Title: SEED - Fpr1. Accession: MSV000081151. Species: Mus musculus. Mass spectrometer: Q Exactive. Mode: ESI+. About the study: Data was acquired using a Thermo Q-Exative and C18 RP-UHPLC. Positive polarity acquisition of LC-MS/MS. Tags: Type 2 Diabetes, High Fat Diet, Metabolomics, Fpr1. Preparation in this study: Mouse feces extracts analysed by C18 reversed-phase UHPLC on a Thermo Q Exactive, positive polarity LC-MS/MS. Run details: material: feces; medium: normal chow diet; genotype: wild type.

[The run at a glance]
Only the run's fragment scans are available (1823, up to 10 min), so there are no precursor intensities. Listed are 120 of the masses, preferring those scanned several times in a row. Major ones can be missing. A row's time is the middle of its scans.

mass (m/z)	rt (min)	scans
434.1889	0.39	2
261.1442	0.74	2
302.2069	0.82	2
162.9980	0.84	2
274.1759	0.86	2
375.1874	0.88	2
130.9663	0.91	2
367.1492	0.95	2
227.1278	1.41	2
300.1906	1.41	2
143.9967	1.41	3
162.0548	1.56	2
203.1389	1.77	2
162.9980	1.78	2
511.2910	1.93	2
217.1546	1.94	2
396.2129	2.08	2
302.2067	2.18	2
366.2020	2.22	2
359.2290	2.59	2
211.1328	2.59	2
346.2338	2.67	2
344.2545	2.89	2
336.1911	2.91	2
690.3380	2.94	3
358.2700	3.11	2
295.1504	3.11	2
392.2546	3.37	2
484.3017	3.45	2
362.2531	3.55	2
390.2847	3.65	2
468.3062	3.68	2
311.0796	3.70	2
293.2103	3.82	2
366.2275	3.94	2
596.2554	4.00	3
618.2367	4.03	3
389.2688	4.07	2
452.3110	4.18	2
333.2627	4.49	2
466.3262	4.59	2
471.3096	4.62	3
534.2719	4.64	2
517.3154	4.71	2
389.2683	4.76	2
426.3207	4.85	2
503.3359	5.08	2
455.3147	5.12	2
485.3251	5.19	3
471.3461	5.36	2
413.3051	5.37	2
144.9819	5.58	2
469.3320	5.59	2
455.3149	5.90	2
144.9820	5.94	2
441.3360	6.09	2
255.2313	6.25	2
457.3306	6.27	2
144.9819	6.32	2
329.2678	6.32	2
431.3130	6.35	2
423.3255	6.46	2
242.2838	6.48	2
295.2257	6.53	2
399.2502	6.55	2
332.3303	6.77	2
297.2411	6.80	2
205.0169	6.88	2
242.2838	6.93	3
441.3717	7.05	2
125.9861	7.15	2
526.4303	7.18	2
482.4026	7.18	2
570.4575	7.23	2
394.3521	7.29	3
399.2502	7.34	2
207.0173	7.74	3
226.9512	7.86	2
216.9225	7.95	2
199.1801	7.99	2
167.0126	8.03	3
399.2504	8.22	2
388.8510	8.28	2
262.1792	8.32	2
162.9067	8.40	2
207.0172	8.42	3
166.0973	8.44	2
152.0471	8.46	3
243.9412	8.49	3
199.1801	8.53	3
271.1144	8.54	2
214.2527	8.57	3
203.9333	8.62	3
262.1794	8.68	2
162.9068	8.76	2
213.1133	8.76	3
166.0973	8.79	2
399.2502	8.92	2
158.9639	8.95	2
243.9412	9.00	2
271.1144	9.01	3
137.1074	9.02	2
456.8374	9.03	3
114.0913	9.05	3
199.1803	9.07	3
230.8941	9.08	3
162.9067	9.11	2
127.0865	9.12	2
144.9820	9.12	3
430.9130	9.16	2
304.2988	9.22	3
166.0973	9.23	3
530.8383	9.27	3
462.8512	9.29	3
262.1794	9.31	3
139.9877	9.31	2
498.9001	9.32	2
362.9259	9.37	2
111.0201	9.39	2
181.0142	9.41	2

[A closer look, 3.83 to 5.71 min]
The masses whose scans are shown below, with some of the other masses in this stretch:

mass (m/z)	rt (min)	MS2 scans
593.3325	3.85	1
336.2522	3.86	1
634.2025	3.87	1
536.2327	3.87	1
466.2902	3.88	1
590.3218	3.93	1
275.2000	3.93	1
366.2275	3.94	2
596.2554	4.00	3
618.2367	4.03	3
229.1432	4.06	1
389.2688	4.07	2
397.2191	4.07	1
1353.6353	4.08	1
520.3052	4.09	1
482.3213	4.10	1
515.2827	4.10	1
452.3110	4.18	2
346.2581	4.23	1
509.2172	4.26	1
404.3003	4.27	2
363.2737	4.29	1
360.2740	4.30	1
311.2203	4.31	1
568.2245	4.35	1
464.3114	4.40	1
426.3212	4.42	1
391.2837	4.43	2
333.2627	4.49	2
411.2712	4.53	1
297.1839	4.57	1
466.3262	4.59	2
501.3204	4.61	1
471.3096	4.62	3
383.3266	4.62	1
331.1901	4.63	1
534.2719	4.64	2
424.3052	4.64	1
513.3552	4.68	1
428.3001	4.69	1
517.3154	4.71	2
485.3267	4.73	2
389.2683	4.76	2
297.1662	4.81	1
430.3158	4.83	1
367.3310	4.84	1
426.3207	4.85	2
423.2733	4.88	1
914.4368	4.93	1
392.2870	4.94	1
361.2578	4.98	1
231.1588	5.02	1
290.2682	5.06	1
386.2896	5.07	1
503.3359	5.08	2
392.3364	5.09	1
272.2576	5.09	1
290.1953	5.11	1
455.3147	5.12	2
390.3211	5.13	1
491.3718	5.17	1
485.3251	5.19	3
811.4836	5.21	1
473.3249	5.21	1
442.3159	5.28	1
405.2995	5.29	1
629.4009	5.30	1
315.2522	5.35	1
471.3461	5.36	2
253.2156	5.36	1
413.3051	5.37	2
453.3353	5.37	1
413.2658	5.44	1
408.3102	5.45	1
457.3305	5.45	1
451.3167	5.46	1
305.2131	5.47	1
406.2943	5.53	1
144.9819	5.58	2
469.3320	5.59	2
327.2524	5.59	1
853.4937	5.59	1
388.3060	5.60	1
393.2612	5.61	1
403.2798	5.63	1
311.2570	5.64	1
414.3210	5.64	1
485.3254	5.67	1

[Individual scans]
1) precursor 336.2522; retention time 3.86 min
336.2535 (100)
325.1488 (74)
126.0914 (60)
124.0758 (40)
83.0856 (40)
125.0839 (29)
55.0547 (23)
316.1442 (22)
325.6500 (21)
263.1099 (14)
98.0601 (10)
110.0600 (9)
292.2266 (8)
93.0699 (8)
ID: Likely formula C20H33NO3 ([M+H]+, ion C20H34NO3+). Estimated probability 0.79.
Assigned peaks:
- 55.0547 C4H7+
- 83.0856 C6H11+
- 93.0699 C7H9+
- 98.0601 C5H8NO+
- 110.0600 C6H8NO+
- 124.0758 C7H10NO+
- 126.0914 C7H12NO+
- 292.2266 C18H30NO2+ (loss of C2H4O)
- 336.2535 precursor

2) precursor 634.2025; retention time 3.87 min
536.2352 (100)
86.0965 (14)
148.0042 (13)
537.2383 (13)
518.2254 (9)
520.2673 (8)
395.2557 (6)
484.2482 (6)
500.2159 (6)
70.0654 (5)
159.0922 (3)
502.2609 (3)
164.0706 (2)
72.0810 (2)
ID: Fragments with one fitting formula: 86.0965 C5H12N+, 70.0654 C4H8N+.

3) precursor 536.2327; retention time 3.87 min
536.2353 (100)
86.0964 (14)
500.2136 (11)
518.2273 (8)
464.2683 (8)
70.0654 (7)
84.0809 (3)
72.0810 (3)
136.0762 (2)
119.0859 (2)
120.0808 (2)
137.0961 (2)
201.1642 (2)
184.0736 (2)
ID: Losses from the precursor: 2 H2O to 500.2136. Fragments with one fitting formula: 137.0961 C9H13O+, 136.0762 C8H10NO+, 120.0808 C8H10N+, 119.0859 C9H11+, 86.0964 C5H12N+, 84.0809 C5H10N+, 72.0810 C4H10N+, 70.0654 C4H8N+. Often a marker: 136.0762 (tyrosine immonium), 120.0808 (phenylalanine immonium), 84.0809 (lysine or pipecolate immonium); isomers are possible.

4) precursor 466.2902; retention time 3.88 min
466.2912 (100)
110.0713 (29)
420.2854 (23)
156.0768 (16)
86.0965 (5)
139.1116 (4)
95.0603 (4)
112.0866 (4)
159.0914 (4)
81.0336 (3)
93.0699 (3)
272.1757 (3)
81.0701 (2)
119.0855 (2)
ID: Ion formula probably C24H40N3O6+. Estimated probability 0.64.
Assigned peaks:
- 81.0336 C5H5O+
- 81.0701 C6H9+
- 86.0965 C5H12N+
- 93.0699 C7H9+
- 95.0603 C5H7N2+
- 110.0713 C5H8N3+
- 112.0866 C5H10N3+
- 119.0855 C9H11+
- 139.1116 C9H15O+
- 156.0768 C6H10N3O2+
- 159.0914 C10H11N2+
- 272.1757 C16H22N3O+
- 420.2854 C23H38N3O4+ (loss of CH2O2)
- 466.2912 precursor

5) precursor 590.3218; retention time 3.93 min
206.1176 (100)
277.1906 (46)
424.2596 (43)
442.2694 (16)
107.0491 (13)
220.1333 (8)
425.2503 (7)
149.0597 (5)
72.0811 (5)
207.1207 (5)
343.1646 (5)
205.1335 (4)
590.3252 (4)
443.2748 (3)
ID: Fragments with one fitting formula: 72.0811 C4H10N+. Ranked ion formulas (unconfirmed): C34H44N3O6+, score 0.11.

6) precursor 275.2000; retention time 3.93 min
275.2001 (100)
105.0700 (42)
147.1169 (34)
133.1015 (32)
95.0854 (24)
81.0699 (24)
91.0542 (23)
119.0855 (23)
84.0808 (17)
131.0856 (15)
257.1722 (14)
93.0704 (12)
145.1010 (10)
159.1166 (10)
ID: Fragments with one fitting formula: 159.1166 C12H15+, 147.1169 C11H15+, 145.1010 C11H13+, 133.1015 C10H13+, 131.0856 C10H11+, 119.0855 C9H11+, 105.0700 C8H9+, 95.0854 C7H11+, 93.0704 C7H9+, 91.0542 C7H7+, 84.0808 C5H10N+, 81.0699 C6H9+. Often a marker: 91.0542 (benzyl or tropylium), 84.0808 (lysine or pipecolate immonium); isomers are possible.

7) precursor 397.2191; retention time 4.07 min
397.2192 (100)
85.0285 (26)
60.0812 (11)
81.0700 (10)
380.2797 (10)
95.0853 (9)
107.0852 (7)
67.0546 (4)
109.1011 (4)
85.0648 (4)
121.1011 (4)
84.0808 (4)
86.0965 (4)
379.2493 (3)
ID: Fragments with one fitting formula: 121.1011 C9H13+, 109.1011 C8H13+, 107.0852 C8H11+, 95.0853 C7H11+, 86.0965 C5H12N+, 85.0648 C5H9O+, 85.0285 C4H5O2+, 84.0808 C5H10N+, 81.0700 C6H9+, 67.0546 C5H7+, 60.0812 C3H10N+. Often a marker: 85.0285 (the acylcarnitine marker); isomers are possible.

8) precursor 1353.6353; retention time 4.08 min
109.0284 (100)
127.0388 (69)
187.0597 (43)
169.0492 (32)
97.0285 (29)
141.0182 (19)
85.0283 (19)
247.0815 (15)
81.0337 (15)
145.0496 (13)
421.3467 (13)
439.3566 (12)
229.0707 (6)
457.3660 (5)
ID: Likely formula C63H100O31 ([M+H]+, ion C63H101O31+). Estimated probability 0.78.
Assigned peaks:
- 81.0337 C5H5O+
- 85.0283 C4H5O2+
- 97.0285 C5H5O2+
- 109.0284 C6H5O2+
- 127.0388 C6H7O3+
- 141.0182 C6H5O4+
- 145.0496 C6H9O4+
- 169.0492 C8H9O4+
- 187.0597 C8H11O5+
- 229.0707 C10H13O6+
- 247.0815 C10H15O7+
- 421.3467 C30H45O+
- 439.3566 C30H47O2+
- 457.3660 C30H49O3+

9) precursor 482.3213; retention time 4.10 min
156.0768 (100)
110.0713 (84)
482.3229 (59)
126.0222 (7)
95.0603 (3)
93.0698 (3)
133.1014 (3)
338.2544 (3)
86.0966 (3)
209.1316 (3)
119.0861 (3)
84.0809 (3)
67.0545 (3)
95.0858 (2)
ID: Ranked ion formulas (unconfirmed): C25H44N3O6+, score 0.68. The first would be C25H43N3O6 as [M+H]+. Assuming C25H44N3O6+: assigned ions: 156.0768 C6H10N3O2+, 110.0713 C5H8N3+.

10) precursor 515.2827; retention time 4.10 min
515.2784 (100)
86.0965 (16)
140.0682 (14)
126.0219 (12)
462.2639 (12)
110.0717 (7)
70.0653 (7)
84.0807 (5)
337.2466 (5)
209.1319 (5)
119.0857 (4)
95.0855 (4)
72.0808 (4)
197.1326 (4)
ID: Fragments with one fitting formula: 119.0857 C9H11+, 95.0855 C7H11+, 86.0965 C5H12N+, 84.0807 C5H10N+, 72.0808 C4H10N+, 70.0653 C4H8N+. Often a marker: 86.0965 (leucine or isoleucine immonium), 84.0807 (lysine or pipecolate immonium), 70.0653 (proline immonium); isomers are possible.

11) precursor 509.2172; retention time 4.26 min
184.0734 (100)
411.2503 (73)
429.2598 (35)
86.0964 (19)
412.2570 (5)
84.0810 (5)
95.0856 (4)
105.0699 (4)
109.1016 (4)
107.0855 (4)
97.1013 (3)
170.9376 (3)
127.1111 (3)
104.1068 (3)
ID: Losses from the precursor: SO3 to 429.2598. Fragments with one fitting formula: 86.0964 C5H12N+.

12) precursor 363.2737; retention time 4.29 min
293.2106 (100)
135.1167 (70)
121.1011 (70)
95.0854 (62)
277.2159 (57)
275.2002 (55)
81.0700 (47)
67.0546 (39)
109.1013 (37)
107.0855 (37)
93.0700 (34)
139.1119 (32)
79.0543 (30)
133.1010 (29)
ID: Ion formula probably C19H39O6+. Estimated probability 0.53.
Assigned peaks:
- 67.0546 C5H7+
- 79.0543 C6H7+
- 81.0700 C6H9+
- 93.0700 C7H9+
- 95.0854 C7H11+
- 107.0855 C8H11+
- 109.1013 C8H13+
- 121.1011 C9H13+
- 133.1010 C10H13+
- 135.1167 C10H15+
- 139.1119 C9H15O+
- 275.2002 C18H27O2+
- 277.2159 C18H29O2+
- 293.2106 C18H29O3+

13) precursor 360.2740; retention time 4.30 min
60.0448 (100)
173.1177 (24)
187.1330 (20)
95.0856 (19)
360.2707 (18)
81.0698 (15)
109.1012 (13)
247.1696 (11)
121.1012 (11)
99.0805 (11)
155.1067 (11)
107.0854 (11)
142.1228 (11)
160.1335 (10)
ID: Likely formula C19H37NO5 ([M+H]+, ion C19H38NO5+). Estimated probability 0.77.
Assigned peaks:
- 60.0448 C2H6NO+
- 81.0698 C6H9+
- 95.0856 C7H11+
- 99.0805 C6H11O+
- 107.0854 C8H11+
- 109.1012 C8H13+
- 121.1012 C9H13+
- 142.1228 C8H16NO+
- 155.1067 C9H15O2+
- 160.1335 C8H18NO2+
- 173.1177 C9H17O3+
- 187.1330 C10H19O3+
- 247.1696 C16H23O2+
- 360.2707 precursor

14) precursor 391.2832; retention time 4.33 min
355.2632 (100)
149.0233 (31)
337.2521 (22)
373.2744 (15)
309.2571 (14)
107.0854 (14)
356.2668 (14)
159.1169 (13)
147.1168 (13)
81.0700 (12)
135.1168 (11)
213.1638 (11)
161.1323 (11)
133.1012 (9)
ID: [M+H]+ of C24H38O4; probably 12-Ketolithocholic acid, CC(CCC(=O)O)C1CCC2C3CCC4CC(O)CCC4(C)C3CC(=O)C12C or a near isomer. Estimated probability 0.73. Class: Steroids and steroid derivatives.
Assigned peaks:
- 81.0700 C6H9+
- 107.0854 C8H11+
- 133.1012 C10H13+
- 135.1168 C10H15+
- 147.1168 C11H15+
- 149.0233 C8H5O3+
- 159.1169 C12H15+
- 161.1323 C12H17+
- 213.1638 C16H21+
- 309.2571 C23H33+
- 337.2521 C24H33O+ (loss of 3 H2O)
- 355.2632 C24H35O2+ (loss of 2 H2O)
- 373.2744 C24H37O3+ (loss of H2O)
Ranked candidates for C24H38O4 [M+H]+:
- 12-Ketolithocholic acid, CC(CCC(=O)O)C1CCC2C3CCC4CC(O)CCC4(C)C3CC(=O)C12C (0.28)
- 3beta-Hydroxy-11-oxo-5beta-cholan-24-oic Acid, CC(CCC(=O)O)C1CCC2C3CCC4CC(O)CCC4(C)C3C(=O)CC12C (0.12)
- 3alpha,7beta-Dihydroxy-5beta-chol-22-en-24-oic Acid, CC(C=CC(=O)O)C1CCC2C3C(O)CC4CC(O)CCC4(C)C3CCC12C (0.06)
- 7beta-Hydroxy-12-oxo-5beta-cholan-24-oic Acid, CC(CCC(=O)O)C1CCC2C3C(O)CC4CCCCC4(C)C3CC(=O)C12C (0.05)
- none of these (0.49)

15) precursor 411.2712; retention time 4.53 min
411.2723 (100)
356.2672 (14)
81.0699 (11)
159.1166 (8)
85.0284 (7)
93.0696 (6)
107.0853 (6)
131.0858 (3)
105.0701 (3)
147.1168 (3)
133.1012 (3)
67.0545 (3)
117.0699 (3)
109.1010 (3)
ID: Fragments with one fitting formula: 159.1166 C12H15+, 147.1168 C11H15+, 133.1012 C10H13+, 131.0858 C10H11+, 117.0699 C9H9+, 109.1010 C8H13+, 107.0853 C8H11+, 105.0701 C8H9+, 93.0696 C7H9+, 85.0284 C4H5O2+, 81.0699 C6H9+, 67.0545 C5H7+.

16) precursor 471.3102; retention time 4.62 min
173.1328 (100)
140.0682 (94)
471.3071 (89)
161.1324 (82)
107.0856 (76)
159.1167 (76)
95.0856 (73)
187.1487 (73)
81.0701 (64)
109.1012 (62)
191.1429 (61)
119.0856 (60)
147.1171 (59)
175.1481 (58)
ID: Fragments with one fitting formula: 173.1328 C13H17+, 161.1324 C12H17+, 159.1167 C12H15+, 147.1171 C11H15+, 119.0856 C9H11+, 109.1012 C8H13+, 107.0856 C8H11+, 95.0856 C7H11+, 81.0701 C6H9+.

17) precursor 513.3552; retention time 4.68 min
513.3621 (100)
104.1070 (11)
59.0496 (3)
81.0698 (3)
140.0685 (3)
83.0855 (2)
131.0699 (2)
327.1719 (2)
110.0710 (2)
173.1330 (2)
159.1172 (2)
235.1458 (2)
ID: Fragments with one fitting formula: 173.1330 C13H17+, 159.1172 C12H15+, 110.0710 C5H8N3+, 104.1070 C5H14NO+, 83.0855 C6H11+, 81.0698 C6H9+, 59.0496 C3H7O+. Often a marker: 110.0710 (histidine immonium), 104.1070 (choline); isomers are possible.

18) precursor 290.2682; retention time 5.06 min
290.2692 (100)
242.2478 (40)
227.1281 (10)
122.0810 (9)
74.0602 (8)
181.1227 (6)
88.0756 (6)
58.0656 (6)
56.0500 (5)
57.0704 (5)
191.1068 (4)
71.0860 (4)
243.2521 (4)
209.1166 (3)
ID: Likely formula C16H35NO3 ([M+H]+, ion C16H36NO3+). Estimated probability 0.86. Class: Organonitrogen compounds.
Assigned peaks:
- 56.0500 C3H6N+
- 57.0704 C4H9+
- 58.0656 C3H8N+
- 71.0860 C5H11+
- 74.0602 C3H8NO+
- 88.0756 C4H10NO+
- 122.0810 C4H12NO3+
- 242.2478 C15H32NO+ (loss of CH4O2)
- 290.2692 precursor
Ranked candidates for C16H35NO3 [M+H]+:
- N,N-bis(2-hydroxyethyl)dodecan-1-amine oxide, CCCCCCCCCCCC[N+]([O-])(CCO)CCO (0.49)
- none of these (0.51)

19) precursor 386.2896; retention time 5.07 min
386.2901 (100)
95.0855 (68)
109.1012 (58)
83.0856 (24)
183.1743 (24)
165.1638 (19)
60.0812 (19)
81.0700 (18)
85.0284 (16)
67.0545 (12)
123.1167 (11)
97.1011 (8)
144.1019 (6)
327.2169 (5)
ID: Likely formula C21H39NO5 ([M+H]+, ion C21H40NO5+). Estimated probability 0.84.
Assigned peaks:
- 60.0812 C3H10N+
- 67.0545 C5H7+
- 81.0700 C6H9+
- 83.0856 C6H11+
- 85.0284 C4H5O2+
- 95.0855 C7H11+
- 97.1011 C7H13+
- 109.1012 C8H13+
- 123.1167 C9H15+
- 144.1019 C7H14NO2+
- 165.1638 C12H21+
- 183.1743 C12H23O+
- 327.2169 C18H31O5+ (loss of C3H9N)
- 386.2901 precursor

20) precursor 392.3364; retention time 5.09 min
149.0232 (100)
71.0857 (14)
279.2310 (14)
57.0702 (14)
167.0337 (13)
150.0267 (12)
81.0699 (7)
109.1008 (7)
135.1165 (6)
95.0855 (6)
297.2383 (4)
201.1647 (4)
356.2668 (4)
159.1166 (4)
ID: Fragments with one fitting formula: 135.1165 C10H15+, 109.1008 C8H13+, 95.0855 C7H11+, 81.0699 C6H9+, 71.0857 C5H11+, 57.0702 C4H9+.

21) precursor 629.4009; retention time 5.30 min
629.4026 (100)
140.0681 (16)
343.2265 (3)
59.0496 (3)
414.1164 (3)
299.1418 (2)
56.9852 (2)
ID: Ion formula C35H58NaO8+; adduct and structure open. Another ion of the same compound would help confirm this.

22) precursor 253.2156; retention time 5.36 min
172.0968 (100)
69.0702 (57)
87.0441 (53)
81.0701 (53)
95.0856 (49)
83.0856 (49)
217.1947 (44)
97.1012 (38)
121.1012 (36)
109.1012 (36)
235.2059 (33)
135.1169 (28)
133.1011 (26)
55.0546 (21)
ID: Ion formula C16H29O2+; adduct and structure open. Estimated probability 1.00.
Assigned peaks:
- 55.0546 C4H7+
- 69.0702 C5H9+
- 81.0701 C6H9+
- 83.0856 C6H11+
- 87.0441 C4H7O2+
- 95.0856 C7H11+
- 97.1012 C7H13+
- 109.1012 C8H13+
- 121.1012 C9H13+
- 133.1011 C10H13+
- 135.1169 C10H15+
- 217.1947 C16H25+ (loss of 2 H2O)
- 235.2059 C16H27O+ (loss of H2O)

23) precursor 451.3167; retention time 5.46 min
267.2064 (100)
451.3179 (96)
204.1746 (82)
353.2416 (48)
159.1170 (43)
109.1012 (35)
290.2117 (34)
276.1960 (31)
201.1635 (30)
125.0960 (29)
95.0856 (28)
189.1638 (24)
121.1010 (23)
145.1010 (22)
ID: Ion formula C25H43N2O5+; adduct and structure open. This scan alone may not settle the call. Estimated probability 0.92.
Assigned peaks:
- 95.0856 C7H11+
- 109.1012 C8H13+
- 121.1010 C9H13+
- 125.0960 C8H13O+
- 145.1010 C11H13+
- 159.1170 C12H15+
- 189.1638 C14H21+
- 201.1635 C15H21+
- 204.1746 C14H22N+
- 267.2064 C15H27N2O2+
- 276.1960 C17H26NO2+
- 290.2117 C18H28NO2+
- 353.2416 C19H33N2O4+ (loss of C6H10O)
- 451.3179 precursor

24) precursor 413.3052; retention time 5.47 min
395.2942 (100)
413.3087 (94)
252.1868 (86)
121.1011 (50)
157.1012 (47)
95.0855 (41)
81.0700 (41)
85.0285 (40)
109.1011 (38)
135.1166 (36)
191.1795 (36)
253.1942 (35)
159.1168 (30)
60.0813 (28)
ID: Losses from the precursor: H2O to 395.2942. Fragments with one fitting formula: 159.1168 C12H15+, 157.1012 C12H13+, 135.1166 C10H15+, 121.1011 C9H13+, 109.1011 C8H13+, 95.0855 C7H11+, 85.0285 C4H5O2+, 81.0700 C6H9+, 60.0813 C3H10N+. Often a marker: 85.0285 (the acylcarnitine marker); isomers are possible.

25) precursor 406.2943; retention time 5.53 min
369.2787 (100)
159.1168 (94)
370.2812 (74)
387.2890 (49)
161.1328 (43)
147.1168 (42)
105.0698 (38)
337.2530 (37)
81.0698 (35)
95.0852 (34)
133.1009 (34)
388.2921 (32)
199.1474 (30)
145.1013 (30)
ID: Ion formula probably C24H40NO4+. Estimated probability 0.53.
Assigned peaks:
- 81.0698 C6H9+
- 95.0852 C7H11+
- 105.0698 C8H9+
- 133.1009 C10H13+
- 145.1013 C11H13+
- 147.1168 C11H15+
- 159.1168 C12H15+
- 161.1328 C12H17+
- 199.1474 C15H19+

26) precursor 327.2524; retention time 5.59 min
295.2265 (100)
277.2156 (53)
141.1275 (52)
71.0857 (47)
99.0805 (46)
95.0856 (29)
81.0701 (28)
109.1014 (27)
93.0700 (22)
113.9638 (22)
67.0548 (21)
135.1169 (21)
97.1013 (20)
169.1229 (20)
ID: Likely formula C19H34O4 ([M+H]+, ion C19H35O4+). Estimated probability 0.98. Class: Fatty Acyls.
Assigned peaks:
- 67.0548 C5H7+
- 71.0857 C5H11+
- 81.0701 C6H9+
- 93.0700 C7H9+
- 95.0856 C7H11+
- 97.1013 C7H13+
- 99.0805 C6H11O+
- 109.1014 C8H13+
- 135.1169 C10H15+
- 141.1275 C9H17O+
- 169.1229 C10H17O2+
- 277.2156 C18H29O2+
- 295.2265 C18H31O3+ (loss of CH4O)
Ranked candidates for C19H34O4 [M+H]+:
- CCCCCC(=O)CCCC(=O)CCCCCCCC(=O)OC (in silico) (0.12)
- none of these (0.88)

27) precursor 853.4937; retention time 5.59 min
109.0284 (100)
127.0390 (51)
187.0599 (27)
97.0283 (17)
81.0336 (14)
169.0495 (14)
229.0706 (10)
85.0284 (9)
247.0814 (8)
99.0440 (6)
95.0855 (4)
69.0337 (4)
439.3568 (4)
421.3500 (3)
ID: Ion formula C45H73O15+; adduct and structure open. Estimated probability 0.97.
Assigned peaks:
- 69.0337 C4H5O+
- 81.0336 C5H5O+
- 85.0284 C4H5O2+
- 95.0855 C7H11+
- 97.0283 C5H5O2+
- 99.0440 C5H7O2+
- 109.0284 C6H5O2+
- 127.0390 C6H7O3+
- 169.0495 C8H9O4+
- 187.0599 C8H11O5+
- 229.0706 C10H13O6+
- 247.0814 C10H15O7+
- 439.3568 C30H47O2+

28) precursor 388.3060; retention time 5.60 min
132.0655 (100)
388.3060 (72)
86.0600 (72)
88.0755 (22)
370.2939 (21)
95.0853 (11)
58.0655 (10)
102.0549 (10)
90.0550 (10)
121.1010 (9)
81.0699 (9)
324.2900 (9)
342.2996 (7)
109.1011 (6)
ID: Likely formula C21H41NO5 ([M+H]+, ion C21H42NO5+). Estimated probability 0.82.
Assigned peaks:
- 58.0655 C3H8N+
- 81.0699 C6H9+
- 86.0600 C4H8NO+
- 88.0755 C4H10NO+
- 90.0550 C3H8NO2+
- 95.0853 C7H11+
- 102.0549 C4H8NO2+
- 109.1011 C8H13+
- 121.1010 C9H13+
- 132.0655 C5H10NO3+
- 324.2900 C20H38NO2+ (loss of CH2O2 + H2O)
- 342.2996 C20H40NO3+ (loss of CH2O2)
- 370.2939 C21H40NO4+ (loss of H2O)
- 388.3060 precursor

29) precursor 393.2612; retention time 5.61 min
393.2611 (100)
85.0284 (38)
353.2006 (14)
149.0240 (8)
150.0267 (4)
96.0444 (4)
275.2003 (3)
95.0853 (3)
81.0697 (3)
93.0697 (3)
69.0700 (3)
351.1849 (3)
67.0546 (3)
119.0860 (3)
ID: Ion formula C21H38NaO5+; adduct and structure open. Another ion of the same compound would help confirm this. Estimated probability 0.93.
Assigned peaks:
- 67.0546 C5H7+
- 69.0700 C5H9+
- 81.0697 C6H9+
- 85.0284 C4H5O2+
- 93.0697 C7H9+
- 95.0853 C7H11+
- 119.0860 C9H11+
- 275.2003 C18H27O2+
- 393.2611 precursor

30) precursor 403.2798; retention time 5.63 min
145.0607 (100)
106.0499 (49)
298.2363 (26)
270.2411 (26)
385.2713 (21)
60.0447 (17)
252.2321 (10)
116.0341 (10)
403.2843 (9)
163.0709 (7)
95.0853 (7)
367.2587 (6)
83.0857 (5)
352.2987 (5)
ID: Likely formula C20H38N2O6 ([M+H]+, ion C20H39N2O6+). Estimated probability 0.98. Class: Carboxylic acids and derivatives.
Assigned peaks:
- 60.0447 C2H6NO+
- 83.0857 C6H11+
- 95.0853 C7H11+
- 106.0499 C3H8NO3+
- 116.0341 C4H6NO3+
- 145.0607 C5H9N2O3+
- 163.0709 C5H11N2O4+
- 252.2321 C16H30NO+
- 298.2363 C17H32NO3+
- 367.2587 C20H35N2O4+ (loss of 2 H2O)
- 385.2713 C20H37N2O5+ (loss of H2O)
- 403.2843 precursor
Ranked candidates for C20H38N2O6 [M+H]+:
- CC(C)CCCCCCCCCC(O)CC(=O)NCC(=O)NC(CO)C(=O)O (in silico) (0.12)
- CCCCCCCCCCCCC(O)CC(=O)NCC(=O)NC(CO)C(=O)O (in silico) (0.06)
- none of these (0.82)

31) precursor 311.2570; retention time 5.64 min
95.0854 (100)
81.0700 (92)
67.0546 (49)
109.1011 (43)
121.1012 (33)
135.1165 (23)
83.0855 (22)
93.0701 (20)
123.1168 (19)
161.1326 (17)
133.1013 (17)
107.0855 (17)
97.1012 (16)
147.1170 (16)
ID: Ion formula C19H35O3+; adduct and structure open. Estimated probability 1.00. Class: Fatty Acyls.
Assigned peaks:
- 67.0546 C5H7+
- 81.0700 C6H9+
- 83.0855 C6H11+
- 93.0701 C7H9+
- 95.0854 C7H11+
- 97.1012 C7H13+
- 107.0855 C8H11+
- 109.1011 C8H13+
- 121.1012 C9H13+
- 123.1168 C9H15+
- 133.1013 C10H13+
- 135.1165 C10H15+
- 147.1170 C11H15+
- 161.1326 C12H17+

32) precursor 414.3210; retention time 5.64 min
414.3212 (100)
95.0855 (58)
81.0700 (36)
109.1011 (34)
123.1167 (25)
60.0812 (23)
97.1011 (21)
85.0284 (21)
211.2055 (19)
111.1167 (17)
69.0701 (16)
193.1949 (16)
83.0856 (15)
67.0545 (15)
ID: Ion formula C23H44NO5+; adduct and structure open. Estimated probability 1.00.
Assigned peaks:
- 60.0812 C3H10N+
- 67.0545 C5H7+
- 69.0701 C5H9+
- 81.0700 C6H9+
- 83.0856 C6H11+
- 85.0284 C4H5O2+
- 95.0855 C7H11+
- 97.1011 C7H13+
- 109.1011 C8H13+
- 111.1167 C8H15+
- 123.1167 C9H15+
- 193.1949 C14H25+
- 211.2055 C14H27O+
- 414.3212 precursor

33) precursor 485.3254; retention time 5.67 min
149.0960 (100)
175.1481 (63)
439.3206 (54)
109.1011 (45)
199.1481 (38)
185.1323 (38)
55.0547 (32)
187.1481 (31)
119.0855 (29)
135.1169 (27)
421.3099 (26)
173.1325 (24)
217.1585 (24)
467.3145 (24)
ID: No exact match. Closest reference: Asiatic Acid, CC1CCC2(C(=O)O)CCC3(C)C(=CCC4C5(C)CC(O)C(O)C(C)(CO)C5CCC43C)C2C1C ([M+H-H2O]+ 471.3469), shifted by +13.9793 (+O -H2). That gives C30H45O5+. Probably CH2 oxidized to a carbonyl; the site is not known. Treat the relationship as a lead only.
Assigned peaks:
- 55.0547 C4H7+
- 109.1011 C8H13+
- 119.0855 C9H11+
- 135.1169 C10H15+
- 149.0960 C10H13O+
- 173.1325 C13H17+
- 175.1481 C13H19+
- 187.1481 C14H19+
- 199.1481 C15H19+
- 217.1585 C15H21O+
- 421.3099 C29H41O2+ (loss of CH2O2 + H2O)
- 439.3206 C29H43O3+ (loss of CH2O2)
- 467.3145 C30H43O4+ (loss of H2O)

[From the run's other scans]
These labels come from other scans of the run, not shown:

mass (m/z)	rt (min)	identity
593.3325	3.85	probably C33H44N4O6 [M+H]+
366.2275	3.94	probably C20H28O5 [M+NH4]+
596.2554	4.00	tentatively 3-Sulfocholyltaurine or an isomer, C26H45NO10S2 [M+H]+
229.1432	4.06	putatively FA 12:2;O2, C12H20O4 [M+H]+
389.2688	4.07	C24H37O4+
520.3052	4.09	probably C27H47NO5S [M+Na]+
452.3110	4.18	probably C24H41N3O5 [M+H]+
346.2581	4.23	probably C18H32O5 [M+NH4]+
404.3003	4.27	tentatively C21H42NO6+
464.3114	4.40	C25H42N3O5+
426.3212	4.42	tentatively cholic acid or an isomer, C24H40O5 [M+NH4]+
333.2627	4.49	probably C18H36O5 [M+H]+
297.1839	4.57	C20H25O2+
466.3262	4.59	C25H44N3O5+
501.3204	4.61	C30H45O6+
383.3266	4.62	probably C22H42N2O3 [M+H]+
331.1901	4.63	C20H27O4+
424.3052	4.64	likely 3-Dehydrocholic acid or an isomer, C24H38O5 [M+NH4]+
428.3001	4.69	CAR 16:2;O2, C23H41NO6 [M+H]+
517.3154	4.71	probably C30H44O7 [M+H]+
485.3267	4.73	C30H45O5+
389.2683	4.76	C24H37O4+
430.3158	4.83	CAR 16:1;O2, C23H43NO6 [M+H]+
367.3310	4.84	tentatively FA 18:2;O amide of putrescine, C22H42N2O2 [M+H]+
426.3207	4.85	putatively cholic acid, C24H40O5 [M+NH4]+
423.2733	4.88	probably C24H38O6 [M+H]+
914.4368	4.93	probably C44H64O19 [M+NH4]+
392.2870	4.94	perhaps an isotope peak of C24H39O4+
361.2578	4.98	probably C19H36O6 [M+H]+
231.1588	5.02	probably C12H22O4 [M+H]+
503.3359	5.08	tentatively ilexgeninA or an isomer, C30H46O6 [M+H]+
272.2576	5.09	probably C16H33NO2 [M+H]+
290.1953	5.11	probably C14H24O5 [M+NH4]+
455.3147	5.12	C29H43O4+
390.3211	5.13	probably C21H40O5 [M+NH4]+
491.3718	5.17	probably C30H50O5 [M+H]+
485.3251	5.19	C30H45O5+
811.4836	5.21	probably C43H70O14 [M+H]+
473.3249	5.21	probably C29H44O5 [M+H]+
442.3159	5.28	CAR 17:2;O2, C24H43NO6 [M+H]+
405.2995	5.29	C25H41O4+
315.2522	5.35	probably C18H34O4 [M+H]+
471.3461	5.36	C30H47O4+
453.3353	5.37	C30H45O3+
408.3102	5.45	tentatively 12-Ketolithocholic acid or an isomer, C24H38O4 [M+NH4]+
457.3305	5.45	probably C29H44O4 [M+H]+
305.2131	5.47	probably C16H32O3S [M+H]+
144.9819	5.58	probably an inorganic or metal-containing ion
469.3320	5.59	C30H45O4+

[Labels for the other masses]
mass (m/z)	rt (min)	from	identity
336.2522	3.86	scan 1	probably C20H33NO3 [M+H]+
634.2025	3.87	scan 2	unknown
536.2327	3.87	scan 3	unknown
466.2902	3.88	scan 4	tentatively C24H40N3O6+
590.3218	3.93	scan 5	unknown
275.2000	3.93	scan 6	unknown
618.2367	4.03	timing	probably [M+Na]+ of the molecule that gives 596.2554 (tentatively 3-Sulfocholyltaurine or an isomer)
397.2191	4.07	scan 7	unknown
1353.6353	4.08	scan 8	probably C63H100O31 [M+H]+
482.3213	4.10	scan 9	unknown
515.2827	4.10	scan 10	unknown
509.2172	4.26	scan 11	unknown
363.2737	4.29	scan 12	tentatively C19H39O6+
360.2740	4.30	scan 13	probably C19H37NO5 [M+H]+
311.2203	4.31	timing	probably [M+H-H2O]+ of the molecule that gives 346.2581 (C18H32O5)
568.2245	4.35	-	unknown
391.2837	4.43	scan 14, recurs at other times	likely 12-Ketolithocholic acid or an isomer, C24H38O4 [M+H]+ (perhaps background, or a peak's tail)
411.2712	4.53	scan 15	unknown
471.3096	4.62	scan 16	unknown
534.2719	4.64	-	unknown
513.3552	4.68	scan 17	unknown
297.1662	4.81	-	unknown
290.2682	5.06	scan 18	probably C16H35NO3 [M+H]+
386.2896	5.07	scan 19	probably C21H39NO5 [M+H]+
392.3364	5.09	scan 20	unknown
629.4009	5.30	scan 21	probably C35H58NaO8+
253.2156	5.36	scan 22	C16H29O2+
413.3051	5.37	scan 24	unknown
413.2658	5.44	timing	probably [M+Na]+ of the molecule that gives 408.3102 (tentatively 12-Ketolithocholic acid or an isomer)
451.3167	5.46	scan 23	probably C25H43N2O5+
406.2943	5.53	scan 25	tentatively C24H40NO4+
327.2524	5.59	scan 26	probably C19H34O4 [M+H]+
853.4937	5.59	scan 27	C45H73O15+
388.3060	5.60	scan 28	probably C21H41NO5 [M+H]+
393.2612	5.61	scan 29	probably C21H38NaO5+
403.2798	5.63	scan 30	probably C20H38N2O6 [M+H]+
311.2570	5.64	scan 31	C19H35O3+
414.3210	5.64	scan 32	C23H44NO5+
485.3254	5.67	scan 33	C30H45O5+

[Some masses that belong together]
- At 4.00 min, 2 masses probably come from one molecule, tentatively 3-Sulfocholyltaurine or an isomer (C26H45NO10S2): 596.2554 [M+H]+ and 618.2367 [M+Na]+.
- At 4.23 min, 2 masses probably come from one molecule, C18H32O5: 346.2581 [M+NH4]+ and 311.2203 [M+H-H2O]+.
- At 5.45 min, 2 masses probably come from one molecule, tentatively 12-Ketolithocholic acid or an isomer (C24H38O4): 408.3102 [M+NH4]+ and 413.2658 [M+Na]+.